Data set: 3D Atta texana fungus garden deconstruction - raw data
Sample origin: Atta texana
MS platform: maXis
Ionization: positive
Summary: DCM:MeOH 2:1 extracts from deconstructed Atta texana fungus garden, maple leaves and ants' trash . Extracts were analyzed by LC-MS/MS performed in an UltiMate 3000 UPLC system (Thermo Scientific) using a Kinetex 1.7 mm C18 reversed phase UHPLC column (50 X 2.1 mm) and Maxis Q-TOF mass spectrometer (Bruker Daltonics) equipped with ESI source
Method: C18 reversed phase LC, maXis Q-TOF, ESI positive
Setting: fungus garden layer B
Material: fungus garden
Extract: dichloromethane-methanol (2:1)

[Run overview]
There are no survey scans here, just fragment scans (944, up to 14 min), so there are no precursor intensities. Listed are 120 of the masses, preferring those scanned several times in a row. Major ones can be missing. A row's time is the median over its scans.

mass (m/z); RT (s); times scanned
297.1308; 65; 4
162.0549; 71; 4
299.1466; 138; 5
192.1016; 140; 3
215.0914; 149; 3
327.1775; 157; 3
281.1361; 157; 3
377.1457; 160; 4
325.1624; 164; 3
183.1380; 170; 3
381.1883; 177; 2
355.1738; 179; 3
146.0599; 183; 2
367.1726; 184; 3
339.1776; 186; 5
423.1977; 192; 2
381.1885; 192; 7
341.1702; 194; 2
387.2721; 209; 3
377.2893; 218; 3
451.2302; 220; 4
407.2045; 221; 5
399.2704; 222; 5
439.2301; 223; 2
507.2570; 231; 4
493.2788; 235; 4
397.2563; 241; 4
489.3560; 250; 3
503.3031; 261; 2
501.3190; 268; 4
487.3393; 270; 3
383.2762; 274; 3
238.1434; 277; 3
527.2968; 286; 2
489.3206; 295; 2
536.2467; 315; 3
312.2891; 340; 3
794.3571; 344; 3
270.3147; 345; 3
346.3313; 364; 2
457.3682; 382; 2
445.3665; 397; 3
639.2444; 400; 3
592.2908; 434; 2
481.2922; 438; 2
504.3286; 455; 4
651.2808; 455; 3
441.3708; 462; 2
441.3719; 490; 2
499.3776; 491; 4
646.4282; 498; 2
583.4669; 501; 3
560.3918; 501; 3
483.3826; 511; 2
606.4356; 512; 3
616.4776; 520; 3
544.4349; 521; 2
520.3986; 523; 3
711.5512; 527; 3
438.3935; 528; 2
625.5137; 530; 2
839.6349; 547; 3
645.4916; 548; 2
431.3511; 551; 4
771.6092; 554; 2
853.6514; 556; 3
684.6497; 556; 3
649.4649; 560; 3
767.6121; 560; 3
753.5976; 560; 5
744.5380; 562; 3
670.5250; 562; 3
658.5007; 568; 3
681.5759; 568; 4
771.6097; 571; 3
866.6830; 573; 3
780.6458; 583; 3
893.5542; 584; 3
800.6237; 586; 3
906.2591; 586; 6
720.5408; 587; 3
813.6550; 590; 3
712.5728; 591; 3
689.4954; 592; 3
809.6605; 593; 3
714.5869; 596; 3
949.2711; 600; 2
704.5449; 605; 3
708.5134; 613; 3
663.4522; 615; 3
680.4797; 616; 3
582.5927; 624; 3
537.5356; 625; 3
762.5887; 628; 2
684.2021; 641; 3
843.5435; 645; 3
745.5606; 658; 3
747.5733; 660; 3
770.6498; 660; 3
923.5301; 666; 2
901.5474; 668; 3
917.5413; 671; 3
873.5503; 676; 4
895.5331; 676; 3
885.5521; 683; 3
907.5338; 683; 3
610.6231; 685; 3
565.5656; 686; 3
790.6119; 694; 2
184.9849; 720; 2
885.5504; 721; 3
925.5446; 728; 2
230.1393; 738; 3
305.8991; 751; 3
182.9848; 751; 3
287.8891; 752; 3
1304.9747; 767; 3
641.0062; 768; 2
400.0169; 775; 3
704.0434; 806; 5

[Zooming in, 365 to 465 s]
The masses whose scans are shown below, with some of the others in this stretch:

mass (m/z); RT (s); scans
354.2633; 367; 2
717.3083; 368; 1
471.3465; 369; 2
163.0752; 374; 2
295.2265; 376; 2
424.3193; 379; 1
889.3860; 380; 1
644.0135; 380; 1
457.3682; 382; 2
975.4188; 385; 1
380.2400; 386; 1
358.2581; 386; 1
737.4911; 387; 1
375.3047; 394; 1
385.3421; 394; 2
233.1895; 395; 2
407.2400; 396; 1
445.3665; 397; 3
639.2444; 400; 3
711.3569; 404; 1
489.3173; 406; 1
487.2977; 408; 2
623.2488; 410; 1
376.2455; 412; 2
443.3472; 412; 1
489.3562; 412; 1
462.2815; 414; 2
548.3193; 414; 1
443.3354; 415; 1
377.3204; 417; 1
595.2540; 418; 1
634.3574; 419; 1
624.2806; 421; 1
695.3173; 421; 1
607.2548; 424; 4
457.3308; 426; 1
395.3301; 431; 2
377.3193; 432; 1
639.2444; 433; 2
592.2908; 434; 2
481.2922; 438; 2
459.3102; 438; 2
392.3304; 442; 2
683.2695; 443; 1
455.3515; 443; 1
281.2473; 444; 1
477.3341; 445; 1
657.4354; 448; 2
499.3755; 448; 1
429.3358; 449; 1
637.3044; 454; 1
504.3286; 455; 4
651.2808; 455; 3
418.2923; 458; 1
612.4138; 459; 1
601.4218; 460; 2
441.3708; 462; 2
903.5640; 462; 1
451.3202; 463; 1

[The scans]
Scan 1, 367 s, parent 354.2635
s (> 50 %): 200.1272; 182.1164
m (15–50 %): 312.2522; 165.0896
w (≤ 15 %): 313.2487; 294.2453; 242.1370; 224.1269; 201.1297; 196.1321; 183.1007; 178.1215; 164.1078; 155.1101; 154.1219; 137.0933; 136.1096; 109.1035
Composition C20H36NO4+; not identified further. A better scan would help confirm this.

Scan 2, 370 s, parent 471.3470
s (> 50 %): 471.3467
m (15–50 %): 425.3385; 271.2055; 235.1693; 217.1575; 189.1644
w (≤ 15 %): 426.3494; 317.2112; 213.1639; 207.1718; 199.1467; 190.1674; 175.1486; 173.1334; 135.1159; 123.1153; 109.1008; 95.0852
Likely enoxolone, CC1(C(=O)O)CCC2(C)CCC3(C)C(=CC(=O)C4C5(C)CCC(O)C(C)(C)C5CCC43C)C2C1 (C30H46O4, [M+H]+).
Peaks:
  95.0852: C7H11+
  109.1008: C8H13+
  135.1159: C10H15+
  175.1486: C13H19+
  189.1644: C14H21+
  213.1639: C16H21+
  217.1575: C15H21O+
  235.1693: C15H23O2+
  271.2055: C19H27O+
  317.2112: C20H29O3+
  426.3494: C29H46O2+•
  471.3467: C30H47O4+ (precursor)
Ranked candidates for C30H46O4 [M+H]+:
  enoxolone, CC1(C(=O)O)CCC2(C)CCC3(C)C(=CC(=O)C4C5(C)CCC(O)C(C)(C)C5CCC43C)C2C1 (0.86)
  something else (0.14)

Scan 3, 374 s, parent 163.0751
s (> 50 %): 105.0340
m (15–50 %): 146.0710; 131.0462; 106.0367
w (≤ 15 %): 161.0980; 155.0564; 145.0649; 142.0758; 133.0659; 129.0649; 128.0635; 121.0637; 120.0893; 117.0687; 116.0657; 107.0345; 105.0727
Ion C10H11O2+, likely [M+H]+ of C10H10O2; structure open. A better scan would help confirm this.
Peaks:
  105.0340: C7H5O+ (loss of C3H6O)
  121.0637: C8H9O+ (loss of C2H2O)
  145.0649: C10H9O+ (loss of H2O)
Ranked candidates for C10H10O2 [M+H]+:
  Benzoylacetone, CC(=O)CC(=O)c1ccccc1 (0.44)
  Allyl benzoate, C=CCOC(=O)c1ccccc1 (0.09)
  1-ethyl-3-phenyl-2,4-dioxabicyclo[1.1.0]butane, CCC12OC1(c1ccccc1)O2 (0.03)
  something else (0.44)

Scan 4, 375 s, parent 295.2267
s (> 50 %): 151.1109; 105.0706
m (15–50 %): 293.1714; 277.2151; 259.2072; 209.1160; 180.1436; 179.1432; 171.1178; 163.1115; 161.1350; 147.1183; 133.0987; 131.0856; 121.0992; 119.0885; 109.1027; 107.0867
Composition C18H31O3+; not identified further.

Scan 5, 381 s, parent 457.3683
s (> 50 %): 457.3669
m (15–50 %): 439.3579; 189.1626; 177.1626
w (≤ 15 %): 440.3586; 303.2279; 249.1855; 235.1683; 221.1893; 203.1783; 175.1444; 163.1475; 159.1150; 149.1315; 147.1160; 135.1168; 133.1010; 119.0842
Composition C30H49O3+; not identified further.
Peaks:
  133.1010: C10H13+
  135.1168: C10H15+
  147.1160: C11H15+
  149.1315: C11H17+
  163.1475: C12H19+
  203.1783: C15H23+
  221.1893: C15H25O+
  235.1683: C15H23O2+
  249.1855: C16H25O2+
  439.3579: C30H47O2+ (loss of H2O)
  457.3669: C30H49O3+ (precursor)

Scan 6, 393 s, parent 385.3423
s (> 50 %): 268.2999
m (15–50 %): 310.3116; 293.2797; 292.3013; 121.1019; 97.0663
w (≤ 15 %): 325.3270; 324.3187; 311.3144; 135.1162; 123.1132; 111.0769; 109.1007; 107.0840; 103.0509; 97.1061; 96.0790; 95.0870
Tentative composition C22H45N2O3+. A better scan would help confirm this.
Peaks:
  103.0509: C3H7N2O2+
  109.1007: C8H13+
  121.1019: C9H13+
  135.1162: C10H15+
  268.2999: C18H38N+
  310.3116: C20H40NO+ (loss of C2H5NO2)

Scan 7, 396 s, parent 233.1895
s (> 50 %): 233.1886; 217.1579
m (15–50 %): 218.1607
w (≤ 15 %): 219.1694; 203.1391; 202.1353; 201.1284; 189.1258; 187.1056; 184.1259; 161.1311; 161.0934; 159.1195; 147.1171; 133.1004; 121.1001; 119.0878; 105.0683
Ion C16H25O+, likely [M+H]+ of C16H24O; structure open. A better scan would help confirm this.
Peaks:
  121.1001: C9H13+
  133.1004: C10H13+
  147.1171: C11H15+ (loss of C5H10O)
  217.1579: C15H21O+ (loss of CH4)
  233.1886: C16H25O+ (precursor)

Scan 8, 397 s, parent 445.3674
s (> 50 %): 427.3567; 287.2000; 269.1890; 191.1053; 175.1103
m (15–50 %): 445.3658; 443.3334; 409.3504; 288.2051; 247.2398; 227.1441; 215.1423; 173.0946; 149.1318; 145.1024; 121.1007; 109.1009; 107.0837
Composition C29H49O3+; not identified further. A better scan would help confirm this.

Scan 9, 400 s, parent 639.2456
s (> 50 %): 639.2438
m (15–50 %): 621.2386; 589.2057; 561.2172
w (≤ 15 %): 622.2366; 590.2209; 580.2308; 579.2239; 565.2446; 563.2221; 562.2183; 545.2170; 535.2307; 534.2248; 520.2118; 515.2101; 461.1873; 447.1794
Ion C35H35N4O8+, likely [M+H]+ of C35H34N4O8; structure open.

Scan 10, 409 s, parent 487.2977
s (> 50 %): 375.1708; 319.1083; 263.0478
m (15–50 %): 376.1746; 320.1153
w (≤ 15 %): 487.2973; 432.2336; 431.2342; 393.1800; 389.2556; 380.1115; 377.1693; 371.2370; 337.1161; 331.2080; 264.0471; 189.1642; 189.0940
Tentatively CC(C)(C)c1cc2c(c(C(C)(C)C)c1)OP(=O)(O)Oc1c(cc(C(C)(C)C)cc1C(C)(C)C)C2 (C29H43O4P, [M+H]+).
Peaks:
  189.1642: C14H21+
  319.1083: C17H20O4P+
  320.1153: C17H21O4P+•
  375.1708: C21H28O4P+
  431.2342: C25H36O4P+ (loss of C4H8)
  487.2973: C29H44O4P+ (precursor)
Ranked candidates for C29H43O4P [M+H]+:
  CC(C)(C)c1cc2c(c(C(C)(C)C)c1)OP(=O)(O)Oc1c(cc(C(C)(C)C)cc1C(C)(C)C)C2 (0.56)
  something else (0.44)

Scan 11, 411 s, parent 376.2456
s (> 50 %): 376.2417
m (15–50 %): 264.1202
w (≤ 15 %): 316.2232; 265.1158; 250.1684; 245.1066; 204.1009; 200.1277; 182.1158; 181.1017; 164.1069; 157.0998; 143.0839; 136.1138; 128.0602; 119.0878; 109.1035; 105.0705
Low-mass fragments fit 164.1069 C10H14NO+, 105.0705 C8H9+. Formula: undetermined. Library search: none.

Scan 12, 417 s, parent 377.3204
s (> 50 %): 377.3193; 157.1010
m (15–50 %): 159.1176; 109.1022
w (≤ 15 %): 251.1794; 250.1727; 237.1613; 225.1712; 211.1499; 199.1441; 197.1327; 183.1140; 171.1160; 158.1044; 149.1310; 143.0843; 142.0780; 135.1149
Tentative composition C28H41+. This ion alone may not settle the call.
Peaks:
  157.1010: C12H13+
  159.1176: C12H15+
  171.1160: C13H15+
  197.1327: C15H17+
  251.1794: C19H23+
  377.3193: C28H41+ (precursor)

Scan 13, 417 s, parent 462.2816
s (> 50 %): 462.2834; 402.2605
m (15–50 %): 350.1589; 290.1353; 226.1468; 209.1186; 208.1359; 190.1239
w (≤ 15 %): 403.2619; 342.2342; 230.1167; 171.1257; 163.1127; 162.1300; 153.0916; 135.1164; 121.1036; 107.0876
Tentative composition C24H41NNaO6+. A better scan would help confirm this.
Peaks:
  135.1164: C10H15+
  153.0916: C9H13O2+
  230.1167: C14H16NO2+
  290.1353: C14H21NNaO4+
  350.1589: C16H25NNaO6+
  402.2605: C22H37NNaO4+ (loss of C2H4O2)
  462.2834: C24H41NNaO6+ (precursor)

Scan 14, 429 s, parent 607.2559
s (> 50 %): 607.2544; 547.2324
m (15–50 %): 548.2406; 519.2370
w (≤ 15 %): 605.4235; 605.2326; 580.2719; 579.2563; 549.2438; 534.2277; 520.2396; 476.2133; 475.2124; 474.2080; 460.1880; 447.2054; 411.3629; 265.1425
Tentative composition C35H35N4O6+. A better scan would help confirm this.
Peaks:
  265.1425: C15H21O4+
  447.2054: C30H27N2O2+
  474.2080: C32H28NO3+
  475.2124: C30H27N4O2+
  519.2370: C32H31N4O3+ (loss of C3H4O3)
  534.2277: C34H32NO5+ (loss of CH3N3O)
  547.2324: C33H31N4O4+ (loss of C2H4O2)
  607.2544: C35H35N4O6+ (precursor)

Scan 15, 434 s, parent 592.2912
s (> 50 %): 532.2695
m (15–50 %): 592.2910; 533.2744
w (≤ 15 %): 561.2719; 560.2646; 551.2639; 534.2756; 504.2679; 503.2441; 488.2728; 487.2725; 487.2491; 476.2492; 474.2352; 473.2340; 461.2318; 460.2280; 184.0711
Ion C35H38N5O4+, likely [M+H]+ of C35H37N5O4; structure open.
Peaks:
  184.0711: C7H10N3O3+
  473.2340: C31H29N4O+
  532.2695: C33H34N5O2+ (loss of C2H4O2)
  551.2639: C33H35N4O4+ (loss of C2H3N)
  560.2646: C34H34N5O3+ (loss of CH4O)
  592.2910: C35H38N5O4+ (precursor)

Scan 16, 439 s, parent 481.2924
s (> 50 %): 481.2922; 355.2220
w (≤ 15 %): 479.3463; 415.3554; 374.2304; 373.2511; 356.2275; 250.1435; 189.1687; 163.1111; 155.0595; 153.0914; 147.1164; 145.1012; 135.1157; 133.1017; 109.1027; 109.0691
Tentative composition C28H42NaO5+. A better scan would help confirm this.

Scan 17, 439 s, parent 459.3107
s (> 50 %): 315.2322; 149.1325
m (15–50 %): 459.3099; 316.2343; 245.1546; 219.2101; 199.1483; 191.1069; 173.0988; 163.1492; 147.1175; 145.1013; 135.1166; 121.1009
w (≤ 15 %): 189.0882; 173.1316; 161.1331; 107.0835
Ion C28H43O5+, likely [M+H]+ of C28H42O5; structure open.
Peaks:
  121.1009: C9H13+
  135.1166: C10H15+
  145.1013: C11H13+
  147.1175: C11H15+
  149.1325: C11H17+
  161.1331: C12H17+
  173.1316: C13H17+
  191.1069: C12H15O2+
  199.1483: C15H19+
  219.2101: C16H27+
  245.1546: C16H21O2+
  315.2322: C21H31O2+
  459.3099: C28H43O5+ (precursor)
Ranked candidates for C28H42O5 [M+H]+:
  Chaxine B, CC(C)C(C)C=CC(C)C1CCC2C(=CC(=O)OC3(C)CCC(O)CC3=O)C(=O)CCC21C (0.19)
  something else (0.81)

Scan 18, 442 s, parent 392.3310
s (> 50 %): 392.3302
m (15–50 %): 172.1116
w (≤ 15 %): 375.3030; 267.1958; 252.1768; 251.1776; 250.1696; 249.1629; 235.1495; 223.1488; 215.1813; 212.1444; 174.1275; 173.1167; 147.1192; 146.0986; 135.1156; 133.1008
Tentative composition C28H42N+. A better scan would help confirm this.
Peaks:
  133.1008: C10H13+
  172.1116: C12H14N+
  174.1275: C12H16N+
  223.1488: C17H19+
  249.1629: C19H21+
  375.3030: C28H39+ (loss of NH3)
  392.3302: C28H42N+ (precursor)

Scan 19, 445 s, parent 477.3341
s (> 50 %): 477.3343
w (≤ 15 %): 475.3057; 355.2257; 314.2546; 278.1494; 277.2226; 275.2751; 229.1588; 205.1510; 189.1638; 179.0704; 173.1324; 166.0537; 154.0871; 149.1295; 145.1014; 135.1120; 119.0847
Tentative composition C30H46NaO3+. A better scan would help confirm this.

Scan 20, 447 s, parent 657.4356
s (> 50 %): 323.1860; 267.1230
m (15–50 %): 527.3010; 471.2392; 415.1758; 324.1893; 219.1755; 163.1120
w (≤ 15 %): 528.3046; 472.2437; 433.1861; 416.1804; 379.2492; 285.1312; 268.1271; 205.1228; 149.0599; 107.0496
Tentatively CC(C)(C)c1cc(CCC(=O)OCC(CO)(CO)COC(=O)CCc2cc(C(C)(C)C)c(O)c(C(C)(C)C)c2)cc(C(C)(C)C)c1O (C39H60O8, [M+H]+). Class: Benzene and substituted derivatives.
Peaks:
  149.0599: C9H9O2+
  163.1120: C11H15O+
  267.1230: C14H19O5+
  323.1860: C18H27O5+
  415.1758: C23H27O7+
  433.1861: C23H29O8+
  471.2392: C27H35O7+
  527.3010: C31H43O7+
Ranked candidates for C39H60O8 [M+H]+:
  CC(C)(C)c1cc(CCC(=O)OCC(CO)(CO)COC(=O)CCc2cc(C(C)(C)C)c(O)c(C(C)(C)C)c2)cc(C(C)(C)C)c1O (0.65)
  CC(C)(C)c1cc(CCC(=O)OCC(C)(COC(=O)CCc2cc(C(C)(C)C)c(O)c(C(C)(C)C)c2)C(O)O)cc(C(C)(C)C)c1O (0.07)
  something else (0.28)

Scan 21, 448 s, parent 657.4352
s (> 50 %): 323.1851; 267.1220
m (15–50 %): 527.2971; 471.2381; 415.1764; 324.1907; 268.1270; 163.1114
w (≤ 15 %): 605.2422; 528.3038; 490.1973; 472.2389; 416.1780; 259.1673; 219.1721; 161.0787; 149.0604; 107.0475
Tentatively CC(C)(C)c1cc(CCC(=O)OCC(CO)(CO)COC(=O)CCc2cc(C(C)(C)C)c(O)c(C(C)(C)C)c2)cc(C(C)(C)C)c1O (C39H60O8, [M+H]+). Class: Benzene and substituted derivatives.
Peaks:
  149.0604: C9H9O2+
  163.1114: C11H15O+
  267.1220: C14H19O5+
  323.1851: C18H27O5+
  415.1764: C23H27O7+
  471.2381: C27H35O7+
  527.2971: C31H43O7+
Ranked candidates for C39H60O8 [M+H]+:
  CC(C)(C)c1cc(CCC(=O)OCC(CO)(CO)COC(=O)CCc2cc(C(C)(C)C)c(O)c(C(C)(C)C)c2)cc(C(C)(C)C)c1O (0.64)
  CC(C)(C)c1cc(CCC(=O)OCC(C)(COC(=O)CCc2cc(C(C)(C)C)c(O)c(C(C)(C)C)c2)C(O)O)cc(C(C)(C)C)c1O (0.07)
  something else (0.29)

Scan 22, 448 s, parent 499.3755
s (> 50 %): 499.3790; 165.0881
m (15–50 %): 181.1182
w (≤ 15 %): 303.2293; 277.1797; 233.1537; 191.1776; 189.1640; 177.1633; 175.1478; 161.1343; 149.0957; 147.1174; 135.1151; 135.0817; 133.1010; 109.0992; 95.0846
Tentative composition C32H51O4+.

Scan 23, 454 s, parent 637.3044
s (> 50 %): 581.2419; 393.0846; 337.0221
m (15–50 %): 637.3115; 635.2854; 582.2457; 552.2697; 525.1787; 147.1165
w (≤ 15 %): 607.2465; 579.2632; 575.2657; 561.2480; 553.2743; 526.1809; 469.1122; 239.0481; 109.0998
Tentative composition C33H51O8P2+.
Peaks:
  147.1165: C11H15+
  337.0221: C11H15O8P2+
  393.0846: C15H23O8P2+
  525.1787: C25H35O8P2+
  575.2657: C31H45O6P2+ (loss of C2H6O2)
  579.2632: C30H45O7P2+ (loss of C3H6O)
  581.2419: C29H43O8P2+ (loss of C4H8)
  637.3115: C33H51O8P2+ (precursor)
Ranked candidates for C33H50O8P2 [M+H]+:
  CC(C)(C)c1ccc(OP2(=O)OCC3(CO2)COP(=O)(Oc2ccc(C(C)(C)C)cc2C(C)(C)C)OC3)c(C(C)(C)C)c1 (0.47)
  something else (0.53)

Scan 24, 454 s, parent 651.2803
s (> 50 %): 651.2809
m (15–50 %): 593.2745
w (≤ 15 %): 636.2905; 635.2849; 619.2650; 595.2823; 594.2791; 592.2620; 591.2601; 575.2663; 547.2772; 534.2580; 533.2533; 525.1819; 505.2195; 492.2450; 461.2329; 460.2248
Tentative composition C37H39N4O7+. A better scan would help confirm this.
Peaks:
  575.2663: C35H35N4O4+ (loss of C2H4O3)
  591.2601: C35H35N4O5+ (loss of C2H4O2)
  593.2745: C35H37N4O5+ (loss of C2H2O2)
  651.2809: C37H39N4O7+ (precursor)

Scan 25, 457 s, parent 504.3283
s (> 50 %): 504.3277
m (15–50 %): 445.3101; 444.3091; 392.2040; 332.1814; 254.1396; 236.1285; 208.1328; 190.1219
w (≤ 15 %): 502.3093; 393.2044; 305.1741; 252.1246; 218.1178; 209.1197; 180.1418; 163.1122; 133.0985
Tentative composition C27H47NNaO6+.
Peaks:
  163.1122: C11H15O+
  190.1219: C12H16NO+
  208.1328: C12H18NO2+
  209.1197: C15H15N+•
  218.1178: C13H16NO2+
  236.1285: C13H18NO3+
  254.1396: C13H20NO4+
  305.1741: C18H25O4+
  332.1814: C17H27NNaO4+
  392.2040: C19H31NNaO6+
  444.3091: C25H43NNaO4+ (loss of C2H4O2)
  504.3277: C27H47NNaO6+ (precursor)

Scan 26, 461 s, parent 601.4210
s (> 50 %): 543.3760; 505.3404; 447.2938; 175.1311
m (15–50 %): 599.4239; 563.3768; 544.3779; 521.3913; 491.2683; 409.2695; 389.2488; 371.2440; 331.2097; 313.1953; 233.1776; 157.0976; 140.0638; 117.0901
Tentative composition C40H57O4+. A better scan would help confirm this. Much of the strong signal is not assigned to this ion.

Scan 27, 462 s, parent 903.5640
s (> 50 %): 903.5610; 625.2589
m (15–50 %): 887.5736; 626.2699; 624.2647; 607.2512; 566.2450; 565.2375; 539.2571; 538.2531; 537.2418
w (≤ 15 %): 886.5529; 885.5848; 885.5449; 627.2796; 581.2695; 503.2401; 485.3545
Tentative composition C55H75N4O7+. A better scan would help confirm this.

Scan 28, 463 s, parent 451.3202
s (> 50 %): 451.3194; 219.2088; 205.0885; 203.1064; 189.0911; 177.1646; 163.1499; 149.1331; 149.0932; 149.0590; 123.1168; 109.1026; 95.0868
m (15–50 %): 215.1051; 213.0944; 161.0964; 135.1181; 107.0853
Tentative composition C30H43O3+.

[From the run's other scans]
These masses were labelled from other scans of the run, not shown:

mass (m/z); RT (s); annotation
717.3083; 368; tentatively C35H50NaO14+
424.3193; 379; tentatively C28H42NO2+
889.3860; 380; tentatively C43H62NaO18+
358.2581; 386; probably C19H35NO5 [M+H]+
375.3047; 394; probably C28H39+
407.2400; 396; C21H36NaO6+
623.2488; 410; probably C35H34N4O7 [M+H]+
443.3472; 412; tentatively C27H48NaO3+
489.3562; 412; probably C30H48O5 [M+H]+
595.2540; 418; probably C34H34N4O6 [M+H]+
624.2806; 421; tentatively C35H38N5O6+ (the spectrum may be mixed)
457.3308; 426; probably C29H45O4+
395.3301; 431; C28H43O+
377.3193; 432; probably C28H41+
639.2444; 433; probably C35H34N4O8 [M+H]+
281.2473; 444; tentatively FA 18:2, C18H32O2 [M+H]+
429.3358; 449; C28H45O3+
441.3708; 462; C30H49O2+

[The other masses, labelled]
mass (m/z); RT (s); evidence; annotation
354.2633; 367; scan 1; probably C20H36NO4+
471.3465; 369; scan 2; likely enoxolone, C30H46O4 [M+H]+
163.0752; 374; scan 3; probably C10H10O2 [M+H]+
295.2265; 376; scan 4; probably C18H31O3+
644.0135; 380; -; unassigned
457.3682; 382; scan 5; C30H49O3+
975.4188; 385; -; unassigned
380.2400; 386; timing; probably [M+Na]+ of the molecule that gives 358.2581 (C19H35NO5)
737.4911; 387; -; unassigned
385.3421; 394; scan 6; tentatively C22H45N2O3+
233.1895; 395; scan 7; probably C16H24O [M+H]+
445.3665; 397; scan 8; probably C29H49O3+
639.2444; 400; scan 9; probably C35H34N4O8 [M+H]+
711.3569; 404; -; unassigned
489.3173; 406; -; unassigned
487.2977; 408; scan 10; tentatively CC(C)(C)c1cc2c(c(C(C)(C)C)c1)OP(=O)(O)Oc1c(cc(C(C)(C)C)cc1C(C)(C)C)C2, C29H43O4P [M+H]+, usually a lab contaminant
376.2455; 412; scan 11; unassigned
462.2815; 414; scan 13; tentatively C24H41NNaO6+
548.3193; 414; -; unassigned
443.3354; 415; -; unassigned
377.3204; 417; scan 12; tentatively C28H41+
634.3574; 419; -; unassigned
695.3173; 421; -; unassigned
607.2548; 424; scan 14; tentatively C35H35N4O6+
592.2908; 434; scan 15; probably C35H37N5O4 [M+H]+
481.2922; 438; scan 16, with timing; probably [M+Na]+ of the molecule that gives 459.3102 (C28H42O5)
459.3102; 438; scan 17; probably C28H42O5 [M+H]+
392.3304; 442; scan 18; tentatively C28H42N+
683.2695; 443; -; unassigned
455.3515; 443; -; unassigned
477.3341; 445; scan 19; tentatively C30H46NaO3+
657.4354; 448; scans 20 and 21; tentatively CC(C)(C)c1cc(CCC(=O)OCC(CO)(CO)COC(=O)CCc2cc(C(C)(C)C)c(O)c(C(C)(C)C)c2)cc(C(C)(C)C)c1O, C39H60O8 [M+H]+, usually a lab contaminant
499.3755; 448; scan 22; tentatively C32H51O4+
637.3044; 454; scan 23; tentatively C33H51O8P2+
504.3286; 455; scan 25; tentatively C27H47NNaO6+
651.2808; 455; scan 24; tentatively C37H39N4O7+
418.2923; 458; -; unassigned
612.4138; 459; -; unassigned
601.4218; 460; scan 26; tentatively C40H57O4+ (the spectrum may be mixed)
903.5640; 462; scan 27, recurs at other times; tentatively C55H75N4O7+ (perhaps background, or a peak's tail)
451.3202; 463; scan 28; tentatively C30H43O3+

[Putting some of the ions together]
- At 386 s, 2 masses probably come from one molecule, C19H35NO5: 358.2581 [M+H]+ and 380.2400 [M+Na]+.
- At 438 s, 2 masses probably come from one molecule, C28H42O5: 459.3102 [M+H]+ and 481.2922 [M+Na]+.